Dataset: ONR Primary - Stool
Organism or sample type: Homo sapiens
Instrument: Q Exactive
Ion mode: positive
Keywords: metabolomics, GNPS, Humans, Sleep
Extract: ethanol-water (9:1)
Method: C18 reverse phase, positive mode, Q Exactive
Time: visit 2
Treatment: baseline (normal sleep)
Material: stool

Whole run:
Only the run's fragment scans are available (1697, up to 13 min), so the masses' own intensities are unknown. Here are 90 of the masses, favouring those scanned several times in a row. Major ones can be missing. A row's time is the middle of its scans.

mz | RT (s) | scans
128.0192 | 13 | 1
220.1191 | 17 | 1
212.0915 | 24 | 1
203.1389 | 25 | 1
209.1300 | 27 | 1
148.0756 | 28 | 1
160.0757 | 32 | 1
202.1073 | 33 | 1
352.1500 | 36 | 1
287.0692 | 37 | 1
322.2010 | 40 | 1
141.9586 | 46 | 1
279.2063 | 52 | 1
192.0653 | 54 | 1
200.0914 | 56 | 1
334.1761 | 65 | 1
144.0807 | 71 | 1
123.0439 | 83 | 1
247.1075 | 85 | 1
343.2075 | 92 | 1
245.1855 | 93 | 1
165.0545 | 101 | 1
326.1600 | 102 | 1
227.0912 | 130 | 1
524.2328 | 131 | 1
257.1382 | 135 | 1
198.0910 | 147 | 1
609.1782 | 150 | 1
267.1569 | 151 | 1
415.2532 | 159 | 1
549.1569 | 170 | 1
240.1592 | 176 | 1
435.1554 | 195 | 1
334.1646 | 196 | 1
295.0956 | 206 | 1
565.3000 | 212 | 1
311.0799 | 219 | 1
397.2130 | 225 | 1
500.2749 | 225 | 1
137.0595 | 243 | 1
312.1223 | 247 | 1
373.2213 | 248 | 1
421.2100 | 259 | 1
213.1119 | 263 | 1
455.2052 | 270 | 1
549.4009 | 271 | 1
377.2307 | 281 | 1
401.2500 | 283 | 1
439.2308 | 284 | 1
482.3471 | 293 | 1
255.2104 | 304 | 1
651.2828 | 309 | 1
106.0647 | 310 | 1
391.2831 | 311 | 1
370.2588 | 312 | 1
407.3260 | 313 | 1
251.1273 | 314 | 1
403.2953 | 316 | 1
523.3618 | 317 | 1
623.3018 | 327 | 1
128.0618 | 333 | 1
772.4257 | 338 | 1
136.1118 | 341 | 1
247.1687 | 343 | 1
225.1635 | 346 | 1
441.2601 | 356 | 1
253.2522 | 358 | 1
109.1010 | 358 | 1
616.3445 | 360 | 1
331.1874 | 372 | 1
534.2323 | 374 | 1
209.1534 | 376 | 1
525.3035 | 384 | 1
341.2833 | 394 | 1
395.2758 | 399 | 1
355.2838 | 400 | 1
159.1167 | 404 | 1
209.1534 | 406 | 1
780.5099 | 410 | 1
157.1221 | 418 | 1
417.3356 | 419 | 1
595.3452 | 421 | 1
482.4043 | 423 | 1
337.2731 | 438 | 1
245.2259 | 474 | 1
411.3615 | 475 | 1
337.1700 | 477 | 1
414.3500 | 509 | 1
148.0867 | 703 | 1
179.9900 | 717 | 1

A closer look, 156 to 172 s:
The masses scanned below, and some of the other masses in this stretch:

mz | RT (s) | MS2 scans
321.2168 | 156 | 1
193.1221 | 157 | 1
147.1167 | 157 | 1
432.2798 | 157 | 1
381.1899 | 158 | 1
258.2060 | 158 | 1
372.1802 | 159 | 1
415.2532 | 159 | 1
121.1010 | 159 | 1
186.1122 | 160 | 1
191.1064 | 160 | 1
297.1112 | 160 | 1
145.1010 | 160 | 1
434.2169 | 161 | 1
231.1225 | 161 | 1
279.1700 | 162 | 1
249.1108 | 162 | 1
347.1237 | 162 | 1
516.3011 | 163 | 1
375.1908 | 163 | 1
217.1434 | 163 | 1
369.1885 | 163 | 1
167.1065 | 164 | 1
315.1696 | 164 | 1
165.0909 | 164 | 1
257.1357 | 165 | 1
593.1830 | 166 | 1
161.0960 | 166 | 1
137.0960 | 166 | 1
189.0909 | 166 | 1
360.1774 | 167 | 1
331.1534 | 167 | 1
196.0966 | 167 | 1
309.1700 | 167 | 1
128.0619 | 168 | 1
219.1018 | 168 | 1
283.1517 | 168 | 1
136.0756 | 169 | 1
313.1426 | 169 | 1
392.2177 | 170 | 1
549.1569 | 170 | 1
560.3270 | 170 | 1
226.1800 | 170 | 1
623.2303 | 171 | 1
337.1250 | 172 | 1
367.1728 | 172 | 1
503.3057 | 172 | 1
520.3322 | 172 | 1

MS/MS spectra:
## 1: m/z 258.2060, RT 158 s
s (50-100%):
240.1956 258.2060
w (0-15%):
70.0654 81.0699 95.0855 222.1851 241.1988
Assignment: Likely formula C14H27NO3 ([M+H]+, ion C14H28NO3+).
Ranked candidates for C14H27NO3 [M+H]+:
- CC1NC(CCCCCCCC(=O)O)CCC1O: 21%
- other: 79%
Assigned peaks:
- 70.0654 = C4H8N+
- 95.0855 = C7H11+
- 222.1851 = C14H24NO+
- 240.1956 = C14H26NO2+
- 258.2060 = C14H28NO3+ (precursor)

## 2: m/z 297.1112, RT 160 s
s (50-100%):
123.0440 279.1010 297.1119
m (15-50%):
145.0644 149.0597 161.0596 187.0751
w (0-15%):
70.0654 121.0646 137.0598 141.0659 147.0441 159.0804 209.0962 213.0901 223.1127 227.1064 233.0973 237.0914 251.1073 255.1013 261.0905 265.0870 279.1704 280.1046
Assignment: Composition C18H17O4+; not identified further.
Assigned peaks:
- 123.0440 = C7H7O2+
- 137.0598 = C8H9O2+
- 145.0644 = C10H9O+
- 149.0597 = C9H9O2+
- 159.0804 = C11H11O+
- 161.0596 = C10H9O2+
- 187.0751 = C12H11O2+
- 209.0962 = C15H13O+
- 227.1064 = C15H15O2+
- 237.0914 = C16H13O2+
- 251.1073 = C17H15O2+
- 255.1013 = C16H15O3+
- 261.0905 = C18H13O2+
- 279.1010 = C18H15O3+
- 297.1119 = C18H17O4+ (precursor)

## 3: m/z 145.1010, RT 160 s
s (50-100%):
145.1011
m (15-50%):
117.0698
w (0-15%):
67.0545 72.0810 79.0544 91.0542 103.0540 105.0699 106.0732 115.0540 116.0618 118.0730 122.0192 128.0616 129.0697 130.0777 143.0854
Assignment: Composition C11H13+; not identified further.
Assigned peaks:
- 67.0545 = C5H7+
- 79.0544 = C6H7+
- 91.0542 = C7H7+
- 103.0540 = C8H7+
- 105.0699 = C8H9+
- 115.0540 = C9H7+
- 117.0698 = C9H9+
- 130.0777 = C10H10+•
- 145.1011 = C11H13+ (precursor)

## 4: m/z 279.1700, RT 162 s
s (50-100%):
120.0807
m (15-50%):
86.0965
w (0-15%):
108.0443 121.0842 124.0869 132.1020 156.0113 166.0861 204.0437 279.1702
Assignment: [M+H]+ of H-Phe-Leu-OH (C15H22N2O3); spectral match. CC(C)CC(NC(=O)C(N)Cc1ccccc1)C(=O)O Alternative with the same formula: Phenylalanylisoleucine (CCC(C)C(NC(=O)C(N)Cc1ccccc1)C(=O)O).
Assigned peaks:
- 86.0965 = C5H12N+
- 120.0807 = C8H10N+
- 132.1020 = C6H14NO2+
- 279.1702 = C15H23N2O3+ (precursor)

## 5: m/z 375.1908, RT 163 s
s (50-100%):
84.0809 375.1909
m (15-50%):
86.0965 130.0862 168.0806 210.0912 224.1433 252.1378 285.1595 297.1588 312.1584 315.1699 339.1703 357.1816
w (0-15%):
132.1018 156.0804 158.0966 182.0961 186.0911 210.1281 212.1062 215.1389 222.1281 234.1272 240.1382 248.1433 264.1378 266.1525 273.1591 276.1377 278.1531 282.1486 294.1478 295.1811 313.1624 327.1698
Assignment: Likely formula C20H26N2O5 ([M+H]+, ion C20H27N2O5+).
Assigned peaks:
- 84.0809 = C5H10N+
- 86.0965 = C5H12N+
- 130.0862 = C6H12NO2+
- 132.1018 = C6H14NO2+
- 156.0804 = C11H10N+
- 158.0966 = C11H12N+
- 168.0806 = C12H10N+
- 186.0911 = C12H12NO+
- 210.0912 = C14H12NO+
- 210.1281 = C15H16N+
- 215.1389 = C10H19N2O3+
- 222.1281 = C16H16N+
- 224.1433 = C16H18N+
- 234.1272 = C17H16N+
- 240.1382 = C16H18NO+
- 252.1378 = C17H18NO+
- 264.1378 = C18H18NO+
- 273.1591 = C16H21N2O2+
- 276.1377 = C19H18NO+
- 278.1531 = C19H20NO+
- 282.1486 = C18H20NO2+
- 285.1595 = C17H21N2O2+
- 294.1478 = C19H20NO2+
- 295.1811 = C19H23N2O+
- 297.1588 = C18H21N2O2+
- 312.1584 = C19H22NO3+
- 315.1699 = C18H23N2O3+
- 327.1698 = C19H23N2O3+
- 339.1703 = C20H23N2O3+
- 357.1816 = C20H25N2O4+
- 375.1909 = C20H27N2O5+ (precursor)

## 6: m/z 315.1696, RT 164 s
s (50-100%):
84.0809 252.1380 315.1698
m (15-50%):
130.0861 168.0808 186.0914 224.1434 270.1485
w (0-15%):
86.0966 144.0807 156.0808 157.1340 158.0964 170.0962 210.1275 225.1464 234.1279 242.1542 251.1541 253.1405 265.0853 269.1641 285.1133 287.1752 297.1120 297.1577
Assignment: Composition C18H23N2O3+; not identified further.
Assigned peaks:
- 84.0809 = C5H10N+
- 86.0966 = C5H12N+
- 130.0861 = C6H12NO2+
- 156.0808 = C11H10N+
- 158.0964 = C11H12N+
- 168.0808 = C12H10N+
- 170.0962 = C12H12N+
- 186.0914 = C12H12NO+
- 224.1434 = C16H18N+
- 234.1279 = C17H16N+
- 242.1542 = C16H20NO+
- 251.1541 = C17H19N2+
- 252.1380 = C17H18NO+
- 269.1641 = C17H21N2O+
- 270.1485 = C17H20NO2+
- 287.1752 = C17H23N2O2+
- 315.1698 = C18H23N2O3+ (precursor)

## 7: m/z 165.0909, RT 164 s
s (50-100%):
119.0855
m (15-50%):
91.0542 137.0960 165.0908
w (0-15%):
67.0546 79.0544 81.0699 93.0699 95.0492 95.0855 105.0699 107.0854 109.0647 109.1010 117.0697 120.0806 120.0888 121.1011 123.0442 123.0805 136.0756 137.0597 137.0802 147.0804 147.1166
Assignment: Composition C10H13O2+; not identified further.
Assigned peaks:
- 67.0546 = C5H7+
- 81.0699 = C6H9+
- 91.0542 = C7H7+
- 93.0699 = C7H9+
- 95.0492 = C6H7O+
- 95.0855 = C7H11+
- 105.0699 = C8H9+
- 107.0854 = C8H11+
- 109.1010 = C8H13+
- 119.0855 = C9H11+
- 123.0805 = C8H11O+
- 137.0960 = C9H13O+
- 147.0804 = C10H11O+
- 165.0908 = C10H13O2+ (precursor)

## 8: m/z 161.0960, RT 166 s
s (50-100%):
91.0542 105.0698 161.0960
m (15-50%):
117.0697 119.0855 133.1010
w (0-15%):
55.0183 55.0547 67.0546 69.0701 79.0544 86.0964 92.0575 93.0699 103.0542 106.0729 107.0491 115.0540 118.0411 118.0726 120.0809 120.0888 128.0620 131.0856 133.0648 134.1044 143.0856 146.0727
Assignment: Precursor ion composition C11H13O+; no structure assigned.
Assigned peaks:
- 55.0547 = C4H7+
- 67.0546 = C5H7+
- 79.0544 = C6H7+
- 91.0542 = C7H7+
- 93.0699 = C7H9+
- 103.0542 = C8H7+
- 105.0698 = C8H9+
- 115.0540 = C9H7+
- 117.0697 = C9H9+
- 119.0855 = C9H11+
- 128.0620 = C10H8+•
- 131.0856 = C10H11+
- 133.0648 = C9H9O+
- 133.1010 = C10H13+
- 143.0856 = C11H11+
- 161.0960 = C11H13O+ (precursor)

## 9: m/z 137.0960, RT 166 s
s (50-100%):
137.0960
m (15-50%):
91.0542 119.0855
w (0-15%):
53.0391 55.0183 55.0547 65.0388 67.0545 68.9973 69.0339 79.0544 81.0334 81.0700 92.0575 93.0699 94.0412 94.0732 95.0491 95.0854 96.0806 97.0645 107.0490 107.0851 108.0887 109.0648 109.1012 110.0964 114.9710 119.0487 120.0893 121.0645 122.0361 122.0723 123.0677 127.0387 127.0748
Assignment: Composition C9H13O+; not identified further.
Assigned peaks:
- 53.0391 = C4H5+
- 55.0183 = C3H3O+
- 55.0547 = C4H7+
- 67.0545 = C5H7+
- 69.0339 = C4H5O+
- 79.0544 = C6H7+
- 81.0334 = C5H5O+
- 81.0700 = C6H9+
- 91.0542 = C7H7+
- 93.0699 = C7H9+
- 94.0412 = C6H6O+•
- 95.0491 = C6H7O+
- 95.0854 = C7H11+
- 107.0490 = C7H7O+
- 109.0648 = C7H9O+
- 109.1012 = C8H13+
- 119.0855 = C9H11+
- 122.0723 = C8H10O+•
- 137.0960 = C9H13O+ (precursor)

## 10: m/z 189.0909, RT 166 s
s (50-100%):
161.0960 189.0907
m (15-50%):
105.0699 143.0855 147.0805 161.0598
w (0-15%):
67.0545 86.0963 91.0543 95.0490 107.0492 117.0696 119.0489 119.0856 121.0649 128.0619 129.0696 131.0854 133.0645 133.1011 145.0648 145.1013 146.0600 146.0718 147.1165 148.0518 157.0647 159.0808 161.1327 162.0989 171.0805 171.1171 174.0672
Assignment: Composition C12H13O2+; not identified further.
Assigned peaks:
- 67.0545 = C5H7+
- 91.0543 = C7H7+
- 105.0699 = C8H9+
- 117.0696 = C9H9+
- 119.0856 = C9H11+
- 129.0696 = C10H9+
- 131.0854 = C10H11+
- 133.0645 = C9H9O+
- 133.1011 = C10H13+
- 143.0855 = C11H11+
- 145.1013 = C11H13+
- 147.0805 = C10H11O+
- 161.0598 = C10H9O2+
- 161.0960 = C11H13O+
- 171.0805 = C12H11O+
- 189.0907 = C12H13O2+ (precursor)

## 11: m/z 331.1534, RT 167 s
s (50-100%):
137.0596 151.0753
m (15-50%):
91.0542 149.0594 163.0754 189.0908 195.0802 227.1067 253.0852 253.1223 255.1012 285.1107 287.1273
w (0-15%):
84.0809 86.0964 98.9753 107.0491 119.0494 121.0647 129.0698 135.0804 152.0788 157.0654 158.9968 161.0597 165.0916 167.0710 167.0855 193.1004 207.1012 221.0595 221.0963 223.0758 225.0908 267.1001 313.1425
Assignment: Precursor ion composition C19H23O5+; no structure assigned.
Assigned peaks:
- 91.0542 = C7H7+
- 107.0491 = C7H7O+
- 119.0494 = C8H7O+
- 121.0647 = C8H9O+
- 129.0698 = C10H9+
- 135.0804 = C9H11O+
- 137.0596 = C8H9O2+
- 149.0594 = C9H9O2+
- 151.0753 = C9H11O2+
- 157.0654 = C11H9O+
- 161.0597 = C10H9O2+
- 163.0754 = C10H11O2+
- 165.0916 = C10H13O2+
- 167.0710 = C9H11O3+
- 167.0855 = C13H11+
- 189.0908 = C12H13O2+
- 195.0802 = C14H11O+
- 207.1012 = C12H15O3+
- 221.0963 = C16H13O+
- 225.0908 = C15H13O2+
- 227.1067 = C15H15O2+
- 253.0852 = C16H13O3+
- 253.1223 = C17H17O2+
- 255.1012 = C16H15O3+
- 287.1273 = C17H19O4+
- 313.1425 = C19H21O4+

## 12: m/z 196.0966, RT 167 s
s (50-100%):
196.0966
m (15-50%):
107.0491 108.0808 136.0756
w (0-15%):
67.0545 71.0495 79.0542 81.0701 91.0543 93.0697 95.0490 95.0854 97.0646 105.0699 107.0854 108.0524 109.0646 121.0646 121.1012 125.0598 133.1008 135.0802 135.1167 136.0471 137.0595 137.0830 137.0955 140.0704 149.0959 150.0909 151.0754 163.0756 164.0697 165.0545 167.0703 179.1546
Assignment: Composition C10H14NO3+; not identified further.
Assigned peaks:
- 67.0545 = C5H7+
- 81.0701 = C6H9+
- 91.0543 = C7H7+
- 93.0697 = C7H9+
- 95.0490 = C6H7O+
- 95.0854 = C7H11+
- 97.0646 = C6H9O+
- 107.0491 = C7H7O+
- 107.0854 = C8H11+
- 108.0808 = C7H10N+
- 109.0646 = C7H9O+
- 135.0802 = C9H11O+
- 136.0756 = C8H10NO+
- 137.0595 = C8H9O2+
- 137.0830 = C8H11NO+•
- 137.0955 = C9H13O+
- 140.0704 = C7H10NO2+
- 150.0909 = C9H12NO+
- 151.0754 = C9H11O2+
- 167.0703 = C9H11O3+
- 196.0966 = C10H14NO3+ (precursor)

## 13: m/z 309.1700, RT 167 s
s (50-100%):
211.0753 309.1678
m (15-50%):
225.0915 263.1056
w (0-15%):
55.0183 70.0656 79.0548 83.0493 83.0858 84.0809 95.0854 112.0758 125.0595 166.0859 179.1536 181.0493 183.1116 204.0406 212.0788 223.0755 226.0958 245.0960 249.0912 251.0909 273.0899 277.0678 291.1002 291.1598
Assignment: Formula candidates: C17H25O5+ 0.65. The first would be C17H24O5 as [M+H]+. Assuming C17H25O5+: fragment formulas: 225.0915 C15H13O2+, 211.0753 C14H11O2+. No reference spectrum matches.

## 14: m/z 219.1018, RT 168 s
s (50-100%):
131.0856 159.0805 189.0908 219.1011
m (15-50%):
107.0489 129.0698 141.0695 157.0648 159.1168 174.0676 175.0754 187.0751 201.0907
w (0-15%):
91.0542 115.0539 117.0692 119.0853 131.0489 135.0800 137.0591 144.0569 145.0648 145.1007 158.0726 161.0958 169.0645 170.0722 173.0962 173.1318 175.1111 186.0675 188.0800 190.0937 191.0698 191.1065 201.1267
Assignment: Composition C13H15O3+; not identified further.
Assigned peaks:
- 91.0542 = C7H7+
- 107.0489 = C7H7O+
- 115.0539 = C9H7+
- 117.0692 = C9H9+
- 119.0853 = C9H11+
- 129.0698 = C10H9+
- 131.0489 = C9H7O+
- 131.0856 = C10H11+
- 135.0800 = C9H11O+
- 137.0591 = C8H9O2+
- 141.0695 = C11H9+
- 144.0569 = C10H8O+•
- 145.0648 = C10H9O+
- 145.1007 = C11H13+
- 157.0648 = C11H9O+
- 158.0726 = C11H10O+•
- 159.0805 = C11H11O+
- 161.0958 = C11H13O+
- 169.0645 = C12H9O+
- 173.0962 = C12H13O+
- 174.0676 = C11H10O2+•
- 175.0754 = C11H11O2+
- 175.1111 = C12H15O+
- 186.0675 = C12H10O2+•
- 187.0751 = C12H11O2+
- 189.0908 = C12H13O2+
- 191.0698 = C11H11O3+
- 191.1065 = C12H15O2+
- 201.0907 = C13H13O2+
- 219.1011 = C13H15O3+ (precursor)

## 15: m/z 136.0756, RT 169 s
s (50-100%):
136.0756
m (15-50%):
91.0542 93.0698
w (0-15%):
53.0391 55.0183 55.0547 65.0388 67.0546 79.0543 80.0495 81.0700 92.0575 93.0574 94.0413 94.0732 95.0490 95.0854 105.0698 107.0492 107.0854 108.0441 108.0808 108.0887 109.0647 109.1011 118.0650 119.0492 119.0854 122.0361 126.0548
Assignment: Composition C8H10NO+; not identified further.
Assigned peaks:
- 53.0391 = C4H5+
- 55.0183 = C3H3O+
- 55.0547 = C4H7+
- 65.0388 = C5H5+
- 67.0546 = C5H7+
- 79.0543 = C6H7+
- 80.0495 = C5H6N+
- 81.0700 = C6H9+
- 91.0542 = C7H7+
- 93.0698 = C7H9+
- 95.0490 = C6H7O+
- 108.0441 = C6H6NO+
- 108.0808 = C7H10N+
- 109.0647 = C7H9O+
- 118.0650 = C8H8N+
- 119.0492 = C8H7O+
- 136.0756 = C8H10NO+ (precursor)

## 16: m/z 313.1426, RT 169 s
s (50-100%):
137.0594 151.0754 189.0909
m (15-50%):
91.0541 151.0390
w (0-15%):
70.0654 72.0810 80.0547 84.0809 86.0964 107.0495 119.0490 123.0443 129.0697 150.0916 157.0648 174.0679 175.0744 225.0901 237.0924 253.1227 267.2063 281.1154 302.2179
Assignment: Composition C19H21O4+; not identified further.
Assigned peaks:
- 91.0541 = C7H7+
- 107.0495 = C7H7O+
- 119.0490 = C8H7O+
- 123.0443 = C7H7O2+
- 129.0697 = C10H9+
- 137.0594 = C8H9O2+
- 151.0390 = C8H7O3+
- 151.0754 = C9H11O2+
- 157.0648 = C11H9O+
- 175.0744 = C11H11O2+
- 189.0909 = C12H13O2+
- 225.0901 = C15H13O2+
- 253.1227 = C17H17O2+

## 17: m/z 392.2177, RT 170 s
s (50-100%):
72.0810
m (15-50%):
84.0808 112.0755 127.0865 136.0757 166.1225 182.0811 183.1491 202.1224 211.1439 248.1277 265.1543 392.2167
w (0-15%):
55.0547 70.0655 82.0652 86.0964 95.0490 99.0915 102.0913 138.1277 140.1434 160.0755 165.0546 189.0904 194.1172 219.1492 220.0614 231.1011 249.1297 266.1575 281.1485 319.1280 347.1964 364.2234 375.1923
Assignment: Likely formula C20H29N3O5 ([M+H]+, ion C20H30N3O5+).
Assigned peaks:
- 55.0547 = C4H7+
- 72.0810 = C4H10N+
- 82.0652 = C5H8N+
- 84.0808 = C5H10N+
- 86.0964 = C5H12N+
- 95.0490 = C6H7O+
- 99.0915 = C5H11N2+
- 102.0913 = C5H12NO+
- 112.0755 = C6H10NO+
- 127.0865 = C6H11N2O+
- 136.0757 = C8H10NO+
- 138.1277 = C9H16N+
- 165.0546 = C9H9O3+
- 166.1225 = C10H16NO+
- 182.0811 = C9H12NO3+
- 183.1491 = C10H19N2O+
- 189.0904 = C12H13O2+
- 194.1172 = C11H16NO2+
- 202.1224 = C13H16NO+
- 211.1439 = C11H19N2O2+
- 231.1011 = C14H15O3+
- 248.1277 = C14H18NO3+
- 265.1543 = C14H21N2O3+
- 281.1485 = C14H21N2O4+
- 319.1280 = C16H19N2O5+
- 347.1964 = C19H27N2O4+
- 364.2234 = C19H30N3O4+
- 375.1923 = C20H27N2O5+
- 392.2167 = C20H30N3O5+ (precursor)

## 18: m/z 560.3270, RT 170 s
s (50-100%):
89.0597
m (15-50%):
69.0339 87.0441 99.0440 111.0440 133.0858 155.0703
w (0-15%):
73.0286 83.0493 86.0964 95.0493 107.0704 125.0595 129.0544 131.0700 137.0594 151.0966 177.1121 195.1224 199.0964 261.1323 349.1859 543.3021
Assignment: Likely formula C24H46O13 ([M+NH4]+, ion C24H50NO13+).
Assigned peaks:
- 69.0339 = C4H5O+
- 83.0493 = C5H7O+
- 87.0441 = C4H7O2+
- 89.0597 = C4H9O2+
- 95.0493 = C6H7O+
- 99.0440 = C5H7O2+
- 111.0440 = C6H7O2+
- 125.0595 = C7H9O2+
- 131.0700 = C6H11O3+
- 133.0858 = C6H13O3+
- 155.0703 = C8H11O3+
- 177.1121 = C8H17O4+
- 543.3021 = C24H47O13+

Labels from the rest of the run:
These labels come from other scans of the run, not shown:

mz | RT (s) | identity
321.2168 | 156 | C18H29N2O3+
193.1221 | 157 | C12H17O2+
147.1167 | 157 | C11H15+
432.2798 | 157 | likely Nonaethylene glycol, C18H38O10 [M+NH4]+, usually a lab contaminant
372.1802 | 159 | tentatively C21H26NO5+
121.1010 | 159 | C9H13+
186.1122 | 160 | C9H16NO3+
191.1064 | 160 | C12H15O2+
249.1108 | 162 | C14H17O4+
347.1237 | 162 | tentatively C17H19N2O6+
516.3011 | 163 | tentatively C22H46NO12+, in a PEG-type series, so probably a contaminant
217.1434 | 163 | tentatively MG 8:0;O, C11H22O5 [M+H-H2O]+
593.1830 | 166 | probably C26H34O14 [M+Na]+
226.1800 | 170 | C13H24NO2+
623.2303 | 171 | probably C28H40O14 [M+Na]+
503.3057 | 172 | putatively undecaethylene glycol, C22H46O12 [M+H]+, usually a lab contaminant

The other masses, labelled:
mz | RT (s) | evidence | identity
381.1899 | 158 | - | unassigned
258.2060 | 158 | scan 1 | probably C14H27NO3 [M+H]+
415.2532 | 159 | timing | probably [M+H]+ of the molecule that gives 432.2798 (likely Nonaethylene glycol), usually a lab contaminant
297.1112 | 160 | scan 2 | C18H17O4+
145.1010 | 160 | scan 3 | C11H13+
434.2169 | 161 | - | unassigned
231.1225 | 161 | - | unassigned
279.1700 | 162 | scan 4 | putatively H-Phe-Leu-OH or an isomer, C15H22N2O3 [M+H]+
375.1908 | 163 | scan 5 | probably C20H26N2O5 [M+H]+
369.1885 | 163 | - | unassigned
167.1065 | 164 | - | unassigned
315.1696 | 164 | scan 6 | C18H23N2O3+
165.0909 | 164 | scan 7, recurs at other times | C10H13O2+ (perhaps background, or a peak's tail)
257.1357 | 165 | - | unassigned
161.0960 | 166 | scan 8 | C11H13O+
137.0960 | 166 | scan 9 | C9H13O+
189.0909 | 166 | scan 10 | C12H13O2+
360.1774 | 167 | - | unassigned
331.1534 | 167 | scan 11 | C19H23O5+
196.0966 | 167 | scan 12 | C10H14NO3+
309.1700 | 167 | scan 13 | unassigned
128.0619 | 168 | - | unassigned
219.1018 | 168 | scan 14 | C13H15O3+
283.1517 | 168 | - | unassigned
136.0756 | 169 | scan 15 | C8H10NO+
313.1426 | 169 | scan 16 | C19H21O4+
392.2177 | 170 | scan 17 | probably C20H29N3O5 [M+H]+
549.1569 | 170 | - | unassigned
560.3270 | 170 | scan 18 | probably C24H46O13 [M+NH4]+, in a PEG-type series, so probably a contaminant
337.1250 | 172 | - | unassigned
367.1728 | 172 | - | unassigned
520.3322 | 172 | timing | probably [M+NH4]+ of the molecule that gives 503.3057 (putatively undecaethylene glycol), usually a lab contaminant

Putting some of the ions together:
- At 157 s, 2 masses probably come from one molecule, likely Nonaethylene glycol (C18H38O10), usually a lab contaminant: 432.2798 [M+NH4]+ and 415.2532 [M+H]+.
- At 172 s, 2 masses probably come from one molecule, putatively undecaethylene glycol (C22H46O12), usually a lab contaminant: 503.3057 [M+H]+ and 520.3322 [M+NH4]+.